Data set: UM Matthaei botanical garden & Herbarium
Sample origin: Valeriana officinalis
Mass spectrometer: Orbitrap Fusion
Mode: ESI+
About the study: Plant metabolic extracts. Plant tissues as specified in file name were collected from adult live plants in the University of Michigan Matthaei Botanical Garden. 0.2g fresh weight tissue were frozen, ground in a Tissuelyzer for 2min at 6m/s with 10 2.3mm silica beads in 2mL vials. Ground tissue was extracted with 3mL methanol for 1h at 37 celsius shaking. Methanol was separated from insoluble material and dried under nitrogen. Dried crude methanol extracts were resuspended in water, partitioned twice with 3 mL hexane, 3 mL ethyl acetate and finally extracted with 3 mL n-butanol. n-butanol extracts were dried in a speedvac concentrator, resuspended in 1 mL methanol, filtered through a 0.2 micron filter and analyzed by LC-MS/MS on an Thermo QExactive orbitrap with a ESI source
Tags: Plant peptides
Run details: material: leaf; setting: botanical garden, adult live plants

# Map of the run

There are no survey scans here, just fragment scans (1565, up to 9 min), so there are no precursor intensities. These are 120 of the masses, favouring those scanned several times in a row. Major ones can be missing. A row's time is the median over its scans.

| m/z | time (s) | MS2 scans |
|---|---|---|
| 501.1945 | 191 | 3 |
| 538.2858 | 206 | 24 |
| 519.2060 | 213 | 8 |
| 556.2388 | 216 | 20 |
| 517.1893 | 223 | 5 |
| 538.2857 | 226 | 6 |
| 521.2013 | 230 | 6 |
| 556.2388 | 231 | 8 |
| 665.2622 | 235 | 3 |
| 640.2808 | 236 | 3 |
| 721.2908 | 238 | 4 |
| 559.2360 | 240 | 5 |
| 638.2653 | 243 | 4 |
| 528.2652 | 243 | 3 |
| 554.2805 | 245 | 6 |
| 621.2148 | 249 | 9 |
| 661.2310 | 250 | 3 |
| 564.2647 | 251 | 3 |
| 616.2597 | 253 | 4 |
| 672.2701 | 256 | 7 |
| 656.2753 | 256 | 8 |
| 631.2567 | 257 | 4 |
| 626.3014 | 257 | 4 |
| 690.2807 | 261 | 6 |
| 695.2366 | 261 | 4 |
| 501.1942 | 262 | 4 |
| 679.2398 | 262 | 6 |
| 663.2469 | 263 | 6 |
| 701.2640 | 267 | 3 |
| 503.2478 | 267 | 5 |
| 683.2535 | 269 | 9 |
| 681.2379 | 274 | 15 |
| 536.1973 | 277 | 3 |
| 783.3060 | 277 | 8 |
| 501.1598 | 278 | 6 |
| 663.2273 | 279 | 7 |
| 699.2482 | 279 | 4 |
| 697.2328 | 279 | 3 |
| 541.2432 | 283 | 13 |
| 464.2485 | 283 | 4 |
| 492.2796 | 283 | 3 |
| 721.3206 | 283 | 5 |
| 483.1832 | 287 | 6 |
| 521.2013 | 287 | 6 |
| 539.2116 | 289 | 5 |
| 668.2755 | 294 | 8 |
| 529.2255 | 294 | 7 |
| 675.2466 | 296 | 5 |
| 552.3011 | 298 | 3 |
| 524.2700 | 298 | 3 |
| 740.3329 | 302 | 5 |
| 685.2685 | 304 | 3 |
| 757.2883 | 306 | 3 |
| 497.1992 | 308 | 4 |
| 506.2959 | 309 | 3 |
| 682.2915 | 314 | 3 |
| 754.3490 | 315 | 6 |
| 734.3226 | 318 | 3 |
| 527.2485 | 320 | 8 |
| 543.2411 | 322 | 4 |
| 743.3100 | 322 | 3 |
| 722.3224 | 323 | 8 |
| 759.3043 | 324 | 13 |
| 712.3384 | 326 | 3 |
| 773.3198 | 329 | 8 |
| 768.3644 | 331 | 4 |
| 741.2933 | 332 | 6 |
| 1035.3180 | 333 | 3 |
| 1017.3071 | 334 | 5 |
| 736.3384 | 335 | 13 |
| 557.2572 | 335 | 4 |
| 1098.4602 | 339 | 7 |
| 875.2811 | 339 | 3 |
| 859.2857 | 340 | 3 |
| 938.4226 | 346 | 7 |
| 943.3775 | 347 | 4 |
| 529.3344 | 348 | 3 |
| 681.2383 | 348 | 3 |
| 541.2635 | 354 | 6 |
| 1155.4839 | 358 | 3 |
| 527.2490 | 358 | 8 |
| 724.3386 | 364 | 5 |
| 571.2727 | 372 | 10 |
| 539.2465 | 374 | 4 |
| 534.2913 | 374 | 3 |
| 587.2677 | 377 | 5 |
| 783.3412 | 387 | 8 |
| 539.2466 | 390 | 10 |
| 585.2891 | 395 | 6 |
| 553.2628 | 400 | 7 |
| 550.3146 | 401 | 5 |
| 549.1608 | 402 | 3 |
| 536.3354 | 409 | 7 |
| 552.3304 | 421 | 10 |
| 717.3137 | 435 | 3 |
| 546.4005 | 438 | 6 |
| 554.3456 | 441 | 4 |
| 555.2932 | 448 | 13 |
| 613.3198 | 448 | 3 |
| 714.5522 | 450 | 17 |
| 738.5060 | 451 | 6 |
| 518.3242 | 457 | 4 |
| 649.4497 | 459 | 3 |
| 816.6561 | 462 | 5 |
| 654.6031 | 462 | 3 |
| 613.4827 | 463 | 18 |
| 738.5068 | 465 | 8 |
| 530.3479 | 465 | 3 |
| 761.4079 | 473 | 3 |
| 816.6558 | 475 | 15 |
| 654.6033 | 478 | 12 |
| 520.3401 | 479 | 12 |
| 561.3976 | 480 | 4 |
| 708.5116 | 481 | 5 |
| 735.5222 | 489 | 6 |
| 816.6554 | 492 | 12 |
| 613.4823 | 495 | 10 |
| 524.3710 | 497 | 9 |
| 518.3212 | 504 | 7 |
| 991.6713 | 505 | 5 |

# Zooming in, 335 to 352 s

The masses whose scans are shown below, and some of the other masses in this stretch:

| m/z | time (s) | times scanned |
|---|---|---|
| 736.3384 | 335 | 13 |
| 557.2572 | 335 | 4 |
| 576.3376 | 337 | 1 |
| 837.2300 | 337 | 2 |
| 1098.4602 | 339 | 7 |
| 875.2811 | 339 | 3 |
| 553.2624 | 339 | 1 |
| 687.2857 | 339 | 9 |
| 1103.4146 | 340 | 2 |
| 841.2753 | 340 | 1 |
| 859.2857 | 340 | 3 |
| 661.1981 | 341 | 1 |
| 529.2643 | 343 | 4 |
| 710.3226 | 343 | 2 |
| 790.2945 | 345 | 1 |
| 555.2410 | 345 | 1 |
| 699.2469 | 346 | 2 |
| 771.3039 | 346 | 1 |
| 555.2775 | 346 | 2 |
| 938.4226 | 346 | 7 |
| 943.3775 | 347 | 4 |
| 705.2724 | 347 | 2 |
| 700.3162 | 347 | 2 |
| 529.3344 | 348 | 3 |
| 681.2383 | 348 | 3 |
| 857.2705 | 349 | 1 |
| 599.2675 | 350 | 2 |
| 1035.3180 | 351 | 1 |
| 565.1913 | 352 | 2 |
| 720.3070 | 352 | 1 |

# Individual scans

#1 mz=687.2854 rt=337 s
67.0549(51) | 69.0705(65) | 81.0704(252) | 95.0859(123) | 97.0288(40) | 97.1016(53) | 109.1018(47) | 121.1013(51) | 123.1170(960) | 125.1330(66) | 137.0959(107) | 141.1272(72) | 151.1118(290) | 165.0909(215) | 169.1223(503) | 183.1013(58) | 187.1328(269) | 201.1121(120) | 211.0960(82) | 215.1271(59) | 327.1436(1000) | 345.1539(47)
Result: By mass alone: 125.1330 C9H17+, 123.1170 C9H15+, 121.1013 C9H13+, 97.1016 C7H13+, 95.0859 C7H11+, 81.0704 C6H9+, 69.0705 C5H9+, 67.0549 C5H7+.

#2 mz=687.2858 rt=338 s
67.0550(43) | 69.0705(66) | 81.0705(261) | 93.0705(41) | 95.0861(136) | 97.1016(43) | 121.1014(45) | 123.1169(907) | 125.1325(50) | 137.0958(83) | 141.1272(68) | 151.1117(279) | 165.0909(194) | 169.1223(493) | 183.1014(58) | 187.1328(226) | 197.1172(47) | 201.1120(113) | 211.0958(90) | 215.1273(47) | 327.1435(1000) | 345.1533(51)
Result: By mass alone: 125.1325 C9H17+, 123.1169 C9H15+, 95.0861 C7H11+, 81.0705 C6H9+, 69.0705 C5H9+.

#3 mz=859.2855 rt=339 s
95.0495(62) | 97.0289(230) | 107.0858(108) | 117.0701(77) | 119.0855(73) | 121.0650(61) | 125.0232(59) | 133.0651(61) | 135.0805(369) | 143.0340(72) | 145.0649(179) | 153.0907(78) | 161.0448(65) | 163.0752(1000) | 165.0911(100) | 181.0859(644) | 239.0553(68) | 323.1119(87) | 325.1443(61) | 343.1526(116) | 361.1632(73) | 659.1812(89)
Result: Tentative composition C38H51O22+.
Peaks:
  325.1443 C20H21O4+
  239.0553 C11H11O6+
  181.0859 C10H13O3+
  165.0911 C10H13O2+
  163.0752 C10H11O2+
  161.0448 C6H9O5+
  153.0907 C9H13O2+
  145.0649 C10H9O+
  143.0340 C6H7O4+
  135.0805 C9H11O+
  133.0651 C9H9O+
  125.0232 C6H5O3+
  121.0650 C8H9O+
  119.0855 C9H11+
  117.0701 C9H9+
  107.0858 C8H11+
  97.0289 C5H5O2+
  95.0495 C6H7O+

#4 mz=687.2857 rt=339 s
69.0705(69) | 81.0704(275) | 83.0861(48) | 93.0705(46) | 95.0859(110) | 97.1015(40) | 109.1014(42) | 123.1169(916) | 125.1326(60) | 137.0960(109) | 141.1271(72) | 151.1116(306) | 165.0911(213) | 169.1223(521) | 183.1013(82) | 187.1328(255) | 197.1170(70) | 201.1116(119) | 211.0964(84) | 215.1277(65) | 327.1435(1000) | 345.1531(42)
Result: By mass alone: 125.1326 C9H17+, 123.1169 C9H15+, 95.0859 C7H11+, 81.0704 C6H9+, 69.0705 C5H9+.

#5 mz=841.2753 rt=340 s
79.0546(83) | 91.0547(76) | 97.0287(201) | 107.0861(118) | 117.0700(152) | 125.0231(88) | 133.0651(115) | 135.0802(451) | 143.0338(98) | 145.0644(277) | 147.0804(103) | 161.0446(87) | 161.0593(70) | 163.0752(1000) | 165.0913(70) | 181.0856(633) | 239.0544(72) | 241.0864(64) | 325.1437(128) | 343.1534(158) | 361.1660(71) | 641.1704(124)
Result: Tentative composition C38H49O21+.
Peaks:
  361.1660 C20H25O6+
  325.1437 C20H21O4+
  241.0864 C15H13O3+
  165.0913 C10H13O2+
  163.0752 C10H11O2+
  161.0446 C6H9O5+
  147.0804 C10H11O+
  145.0644 C10H9O+
  143.0338 C6H7O4+
  135.0802 C9H11O+
  133.0651 C9H9O+
  125.0231 C6H5O3+
  117.0700 C9H9+
  107.0861 C8H11+
  97.0287 C5H5O2+
  91.0547 C7H7+
  79.0546 C6H7+

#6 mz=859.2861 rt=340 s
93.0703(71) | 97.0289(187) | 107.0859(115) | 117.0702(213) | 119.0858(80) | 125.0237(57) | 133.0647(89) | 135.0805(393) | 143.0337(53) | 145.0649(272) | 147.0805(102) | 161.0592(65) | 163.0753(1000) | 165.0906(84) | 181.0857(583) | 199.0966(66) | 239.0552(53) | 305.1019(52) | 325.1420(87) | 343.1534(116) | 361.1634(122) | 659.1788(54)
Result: Tentative composition C38H51O22+.
Peaks:
  305.1019 C16H17O6+
  239.0552 C11H11O6+
  199.0966 C10H15O4+
  181.0857 C10H13O3+
  163.0753 C10H11O2+
  147.0805 C10H11O+
  145.0649 C10H9O+
  143.0337 C6H7O4+
  135.0805 C9H11O+
  133.0647 C9H9O+
  125.0237 C6H5O3+
  119.0858 C9H11+
  117.0702 C9H9+
  107.0859 C8H11+
  97.0289 C5H5O2+
  93.0703 C7H9+

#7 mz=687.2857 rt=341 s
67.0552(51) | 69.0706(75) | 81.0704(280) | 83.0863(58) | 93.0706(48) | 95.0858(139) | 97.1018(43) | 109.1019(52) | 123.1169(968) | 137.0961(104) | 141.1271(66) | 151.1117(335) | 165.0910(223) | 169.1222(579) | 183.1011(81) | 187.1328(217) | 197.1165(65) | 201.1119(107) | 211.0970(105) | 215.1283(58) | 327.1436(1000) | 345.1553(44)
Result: By mass alone: 123.1169 C9H15+, 109.1019 C8H13+, 95.0858 C7H11+, 83.0863 C6H11+, 81.0704 C6H9+, 69.0706 C5H9+, 67.0552 C5H7+.

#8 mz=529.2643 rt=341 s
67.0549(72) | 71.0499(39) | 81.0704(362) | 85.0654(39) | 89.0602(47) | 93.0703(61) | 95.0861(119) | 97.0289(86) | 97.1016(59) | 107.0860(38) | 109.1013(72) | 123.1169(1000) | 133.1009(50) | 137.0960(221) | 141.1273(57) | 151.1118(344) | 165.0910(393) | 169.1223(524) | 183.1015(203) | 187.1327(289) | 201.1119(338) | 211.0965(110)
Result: Likely formula C26H40O11 ([M+H]+, ion C26H41O11+).
Peaks:
  211.0965 C11H15O4+
  187.1327 C10H19O3+
  183.1015 C10H15O3+
  169.1223 C10H17O2+
  165.0910 C10H13O2+
  151.1118 C10H15O+
  141.1273 C9H17O+
  137.0960 C9H13O+
  133.1009 C10H13+
  123.1169 C9H15+
  109.1013 C8H13+
  97.1016 C7H13+
  97.0289 C5H5O2+
  95.0861 C7H11+
  93.0703 C7H9+
  89.0602 C4H9O2+
  81.0704 C6H9+
  67.0549 C5H7+

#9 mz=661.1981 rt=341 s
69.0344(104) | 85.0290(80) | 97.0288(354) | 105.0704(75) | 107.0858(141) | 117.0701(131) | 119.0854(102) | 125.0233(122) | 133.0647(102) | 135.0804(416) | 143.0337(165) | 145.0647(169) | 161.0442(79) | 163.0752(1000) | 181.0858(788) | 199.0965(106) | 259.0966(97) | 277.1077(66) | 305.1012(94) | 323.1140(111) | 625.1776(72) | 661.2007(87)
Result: Tentative composition C28H37O18+.
Peaks:
  661.2007 precursor
  625.1776 C28H33O16+ (loss of 2 H2O)
  323.1140 C16H19O7+
  277.1077 C15H17O5+
  259.0966 C15H15O4+
  199.0965 C10H15O4+
  181.0858 C10H13O3+
  163.0752 C10H11O2+
  161.0442 C6H9O5+
  145.0647 C10H9O+
  143.0337 C6H7O4+
  135.0804 C9H11O+
  133.0647 C9H9O+
  125.0233 C6H5O3+
  119.0854 C9H11+
  117.0701 C9H9+
  107.0858 C8H11+
  105.0704 C8H9+
  97.0288 C5H5O2+
  85.0290 C4H5O2+
  69.0344 C4H5O+

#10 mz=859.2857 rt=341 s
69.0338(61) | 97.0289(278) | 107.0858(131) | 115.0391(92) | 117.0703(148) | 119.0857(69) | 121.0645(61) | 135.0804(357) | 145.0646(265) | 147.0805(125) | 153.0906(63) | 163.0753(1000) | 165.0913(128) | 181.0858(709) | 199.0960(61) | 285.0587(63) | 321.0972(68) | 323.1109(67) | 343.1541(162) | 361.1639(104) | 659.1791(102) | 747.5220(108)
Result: Tentative composition C38H51O22+.
Peaks:
  343.1541 C20H23O5+
  321.0972 C16H17O7+
  181.0858 C10H13O3+
  165.0913 C10H13O2+
  163.0753 C10H11O2+
  153.0906 C9H13O2+
  147.0805 C10H11O+
  145.0646 C10H9O+
  135.0804 C9H11O+
  121.0645 C8H9O+
  119.0857 C9H11+
  117.0703 C9H9+
  115.0391 C5H7O3+
  107.0858 C8H11+
  97.0289 C5H5O2+
  69.0338 C4H5O+

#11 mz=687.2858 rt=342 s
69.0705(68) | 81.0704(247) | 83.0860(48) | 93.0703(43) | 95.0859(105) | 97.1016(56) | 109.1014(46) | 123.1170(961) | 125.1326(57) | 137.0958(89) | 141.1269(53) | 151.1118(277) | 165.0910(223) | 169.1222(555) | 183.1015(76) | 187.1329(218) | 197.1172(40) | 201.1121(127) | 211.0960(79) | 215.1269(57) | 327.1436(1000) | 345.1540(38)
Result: By mass alone: 125.1326 C9H17+, 123.1170 C9H15+, 97.1016 C7H13+, 95.0859 C7H11+, 81.0704 C6H9+, 69.0705 C5H9+.

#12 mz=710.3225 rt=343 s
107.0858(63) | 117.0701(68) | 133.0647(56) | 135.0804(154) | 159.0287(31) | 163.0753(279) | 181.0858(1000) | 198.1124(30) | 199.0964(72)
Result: Likely formula C31H48O17 ([M+NH4]+, ion C31H52NO17+).
Peaks:
  199.0964 C10H15O4+
  181.0858 C10H13O3+
  163.0753 C10H11O2+
  135.0804 C9H11O+
  133.0647 C9H9O+
  117.0701 C9H9+
  107.0858 C8H11+

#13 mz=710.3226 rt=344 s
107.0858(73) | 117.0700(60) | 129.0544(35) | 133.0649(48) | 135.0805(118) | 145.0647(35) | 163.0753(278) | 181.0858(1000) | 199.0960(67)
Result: Likely formula C31H48O17 ([M+NH4]+, ion C31H52NO17+).
Peaks:
  181.0858 C10H13O3+
  163.0753 C10H11O2+
  135.0805 C9H11O+
  133.0649 C9H9O+
  117.0700 C9H9+
  107.0858 C8H11+

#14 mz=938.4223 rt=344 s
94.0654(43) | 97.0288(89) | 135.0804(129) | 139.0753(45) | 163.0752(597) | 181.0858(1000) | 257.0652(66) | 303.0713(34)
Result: Tentative composition C42H68NO22+. This ion alone may not settle the call.
Peaks:
  181.0858 C10H13O3+
  163.0752 C10H11O2+
  139.0753 C8H11O2+
  135.0804 C9H11O+
  97.0288 C5H5O2+

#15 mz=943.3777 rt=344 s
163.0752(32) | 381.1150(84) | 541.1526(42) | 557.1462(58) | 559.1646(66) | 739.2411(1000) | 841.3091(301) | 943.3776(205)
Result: Tentative composition C42H64NaO22+. This ion alone may not settle the call.

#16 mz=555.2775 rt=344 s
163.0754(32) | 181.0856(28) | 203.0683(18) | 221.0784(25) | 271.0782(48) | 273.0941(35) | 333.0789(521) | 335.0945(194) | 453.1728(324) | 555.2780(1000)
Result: Likely formula C26H44O11 ([M+Na]+, ion C26H44NaO11+).

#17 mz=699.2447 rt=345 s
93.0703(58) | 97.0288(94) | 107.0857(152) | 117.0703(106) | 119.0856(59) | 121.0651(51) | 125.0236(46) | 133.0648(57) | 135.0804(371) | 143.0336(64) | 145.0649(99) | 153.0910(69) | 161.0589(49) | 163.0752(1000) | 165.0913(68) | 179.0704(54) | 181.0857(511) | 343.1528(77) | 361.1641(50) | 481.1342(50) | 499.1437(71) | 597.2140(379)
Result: By mass alone: 121.0651 C8H9O+, 119.0856 C9H11+, 117.0703 C9H9+, 107.0857 C8H11+, 97.0288 C5H5O2+, 93.0703 C7H9+.

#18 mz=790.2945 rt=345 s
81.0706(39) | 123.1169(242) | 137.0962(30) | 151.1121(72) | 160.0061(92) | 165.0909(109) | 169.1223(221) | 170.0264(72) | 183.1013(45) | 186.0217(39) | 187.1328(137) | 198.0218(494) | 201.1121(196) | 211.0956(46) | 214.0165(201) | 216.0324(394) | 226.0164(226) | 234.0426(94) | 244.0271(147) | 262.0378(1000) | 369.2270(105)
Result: By mass alone: 151.1121 C10H15O+, 123.1169 C9H15+.

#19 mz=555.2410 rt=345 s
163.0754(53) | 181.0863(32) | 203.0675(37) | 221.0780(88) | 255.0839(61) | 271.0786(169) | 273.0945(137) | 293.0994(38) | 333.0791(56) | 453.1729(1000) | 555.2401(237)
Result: Likely formula C25H40O12 ([M+Na]+, ion C25H40NaO12+).

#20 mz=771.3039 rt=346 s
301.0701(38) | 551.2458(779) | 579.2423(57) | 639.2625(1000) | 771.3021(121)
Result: Tentative composition C34H52NaO18+.
Peaks:
  771.3021 precursor
  639.2625 C29H44NaO14+
  579.2423 C27H40NaO12+

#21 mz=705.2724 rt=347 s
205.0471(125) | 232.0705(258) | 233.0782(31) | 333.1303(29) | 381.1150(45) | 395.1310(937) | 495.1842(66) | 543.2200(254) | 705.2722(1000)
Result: Tentative composition C33H46NaO15+.

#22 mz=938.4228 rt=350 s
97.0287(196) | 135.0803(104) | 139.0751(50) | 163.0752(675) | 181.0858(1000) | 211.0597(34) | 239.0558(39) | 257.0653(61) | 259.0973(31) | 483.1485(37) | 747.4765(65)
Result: Likely formula C21H32O11 ([2M+NH4]+, ion C42H68NO22+). This ion alone may not settle the call.
Peaks:
  181.0858 C10H13O3+
  163.0752 C10H11O2+
  139.0751 C8H11O2+
  135.0803 C9H11O+
  97.0287 C5H5O2+

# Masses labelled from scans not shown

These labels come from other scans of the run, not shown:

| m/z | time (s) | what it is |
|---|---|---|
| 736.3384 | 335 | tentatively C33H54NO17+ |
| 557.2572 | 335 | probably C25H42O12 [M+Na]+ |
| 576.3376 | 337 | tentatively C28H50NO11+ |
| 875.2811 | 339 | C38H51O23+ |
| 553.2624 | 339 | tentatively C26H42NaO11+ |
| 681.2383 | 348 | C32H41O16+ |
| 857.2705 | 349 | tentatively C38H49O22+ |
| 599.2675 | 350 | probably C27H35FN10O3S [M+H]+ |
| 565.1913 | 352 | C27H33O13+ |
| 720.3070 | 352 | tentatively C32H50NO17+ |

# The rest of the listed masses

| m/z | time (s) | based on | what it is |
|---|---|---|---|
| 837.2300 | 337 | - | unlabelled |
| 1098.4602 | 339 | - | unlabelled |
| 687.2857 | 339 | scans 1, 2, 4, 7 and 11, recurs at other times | unlabelled (perhaps background, or a peak's tail) |
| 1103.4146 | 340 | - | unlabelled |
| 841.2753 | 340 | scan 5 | tentatively C38H49O21+ |
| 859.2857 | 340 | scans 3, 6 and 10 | tentatively C38H51O22+ |
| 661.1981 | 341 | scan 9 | tentatively C28H37O18+ |
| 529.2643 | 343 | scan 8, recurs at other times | probably C26H40O11 [M+H]+ (perhaps background, or a peak's tail) |
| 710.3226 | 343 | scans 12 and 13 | probably C31H48O17 [M+NH4]+ |
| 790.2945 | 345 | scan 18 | unlabelled |
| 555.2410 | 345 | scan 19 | probably C25H40O12 [M+Na]+ |
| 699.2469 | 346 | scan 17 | unlabelled |
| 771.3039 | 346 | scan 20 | tentatively C34H52NaO18+ |
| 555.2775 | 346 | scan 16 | probably C26H44O11 [M+Na]+ |
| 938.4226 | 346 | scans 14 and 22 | probably C21H32O11 [2M+NH4]+ |
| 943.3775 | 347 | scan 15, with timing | probably [2M+Na]+ of the molecule that gives 938.4226 (C21H32O11) |
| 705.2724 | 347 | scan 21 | tentatively C33H46NaO15+ |
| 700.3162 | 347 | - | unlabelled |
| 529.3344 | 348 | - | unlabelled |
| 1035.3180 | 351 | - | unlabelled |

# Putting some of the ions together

- At 346 s, 2 masses probably come from one molecule, C21H32O11: 938.4226 [2M+NH4]+ and 943.3775 [2M+Na]+.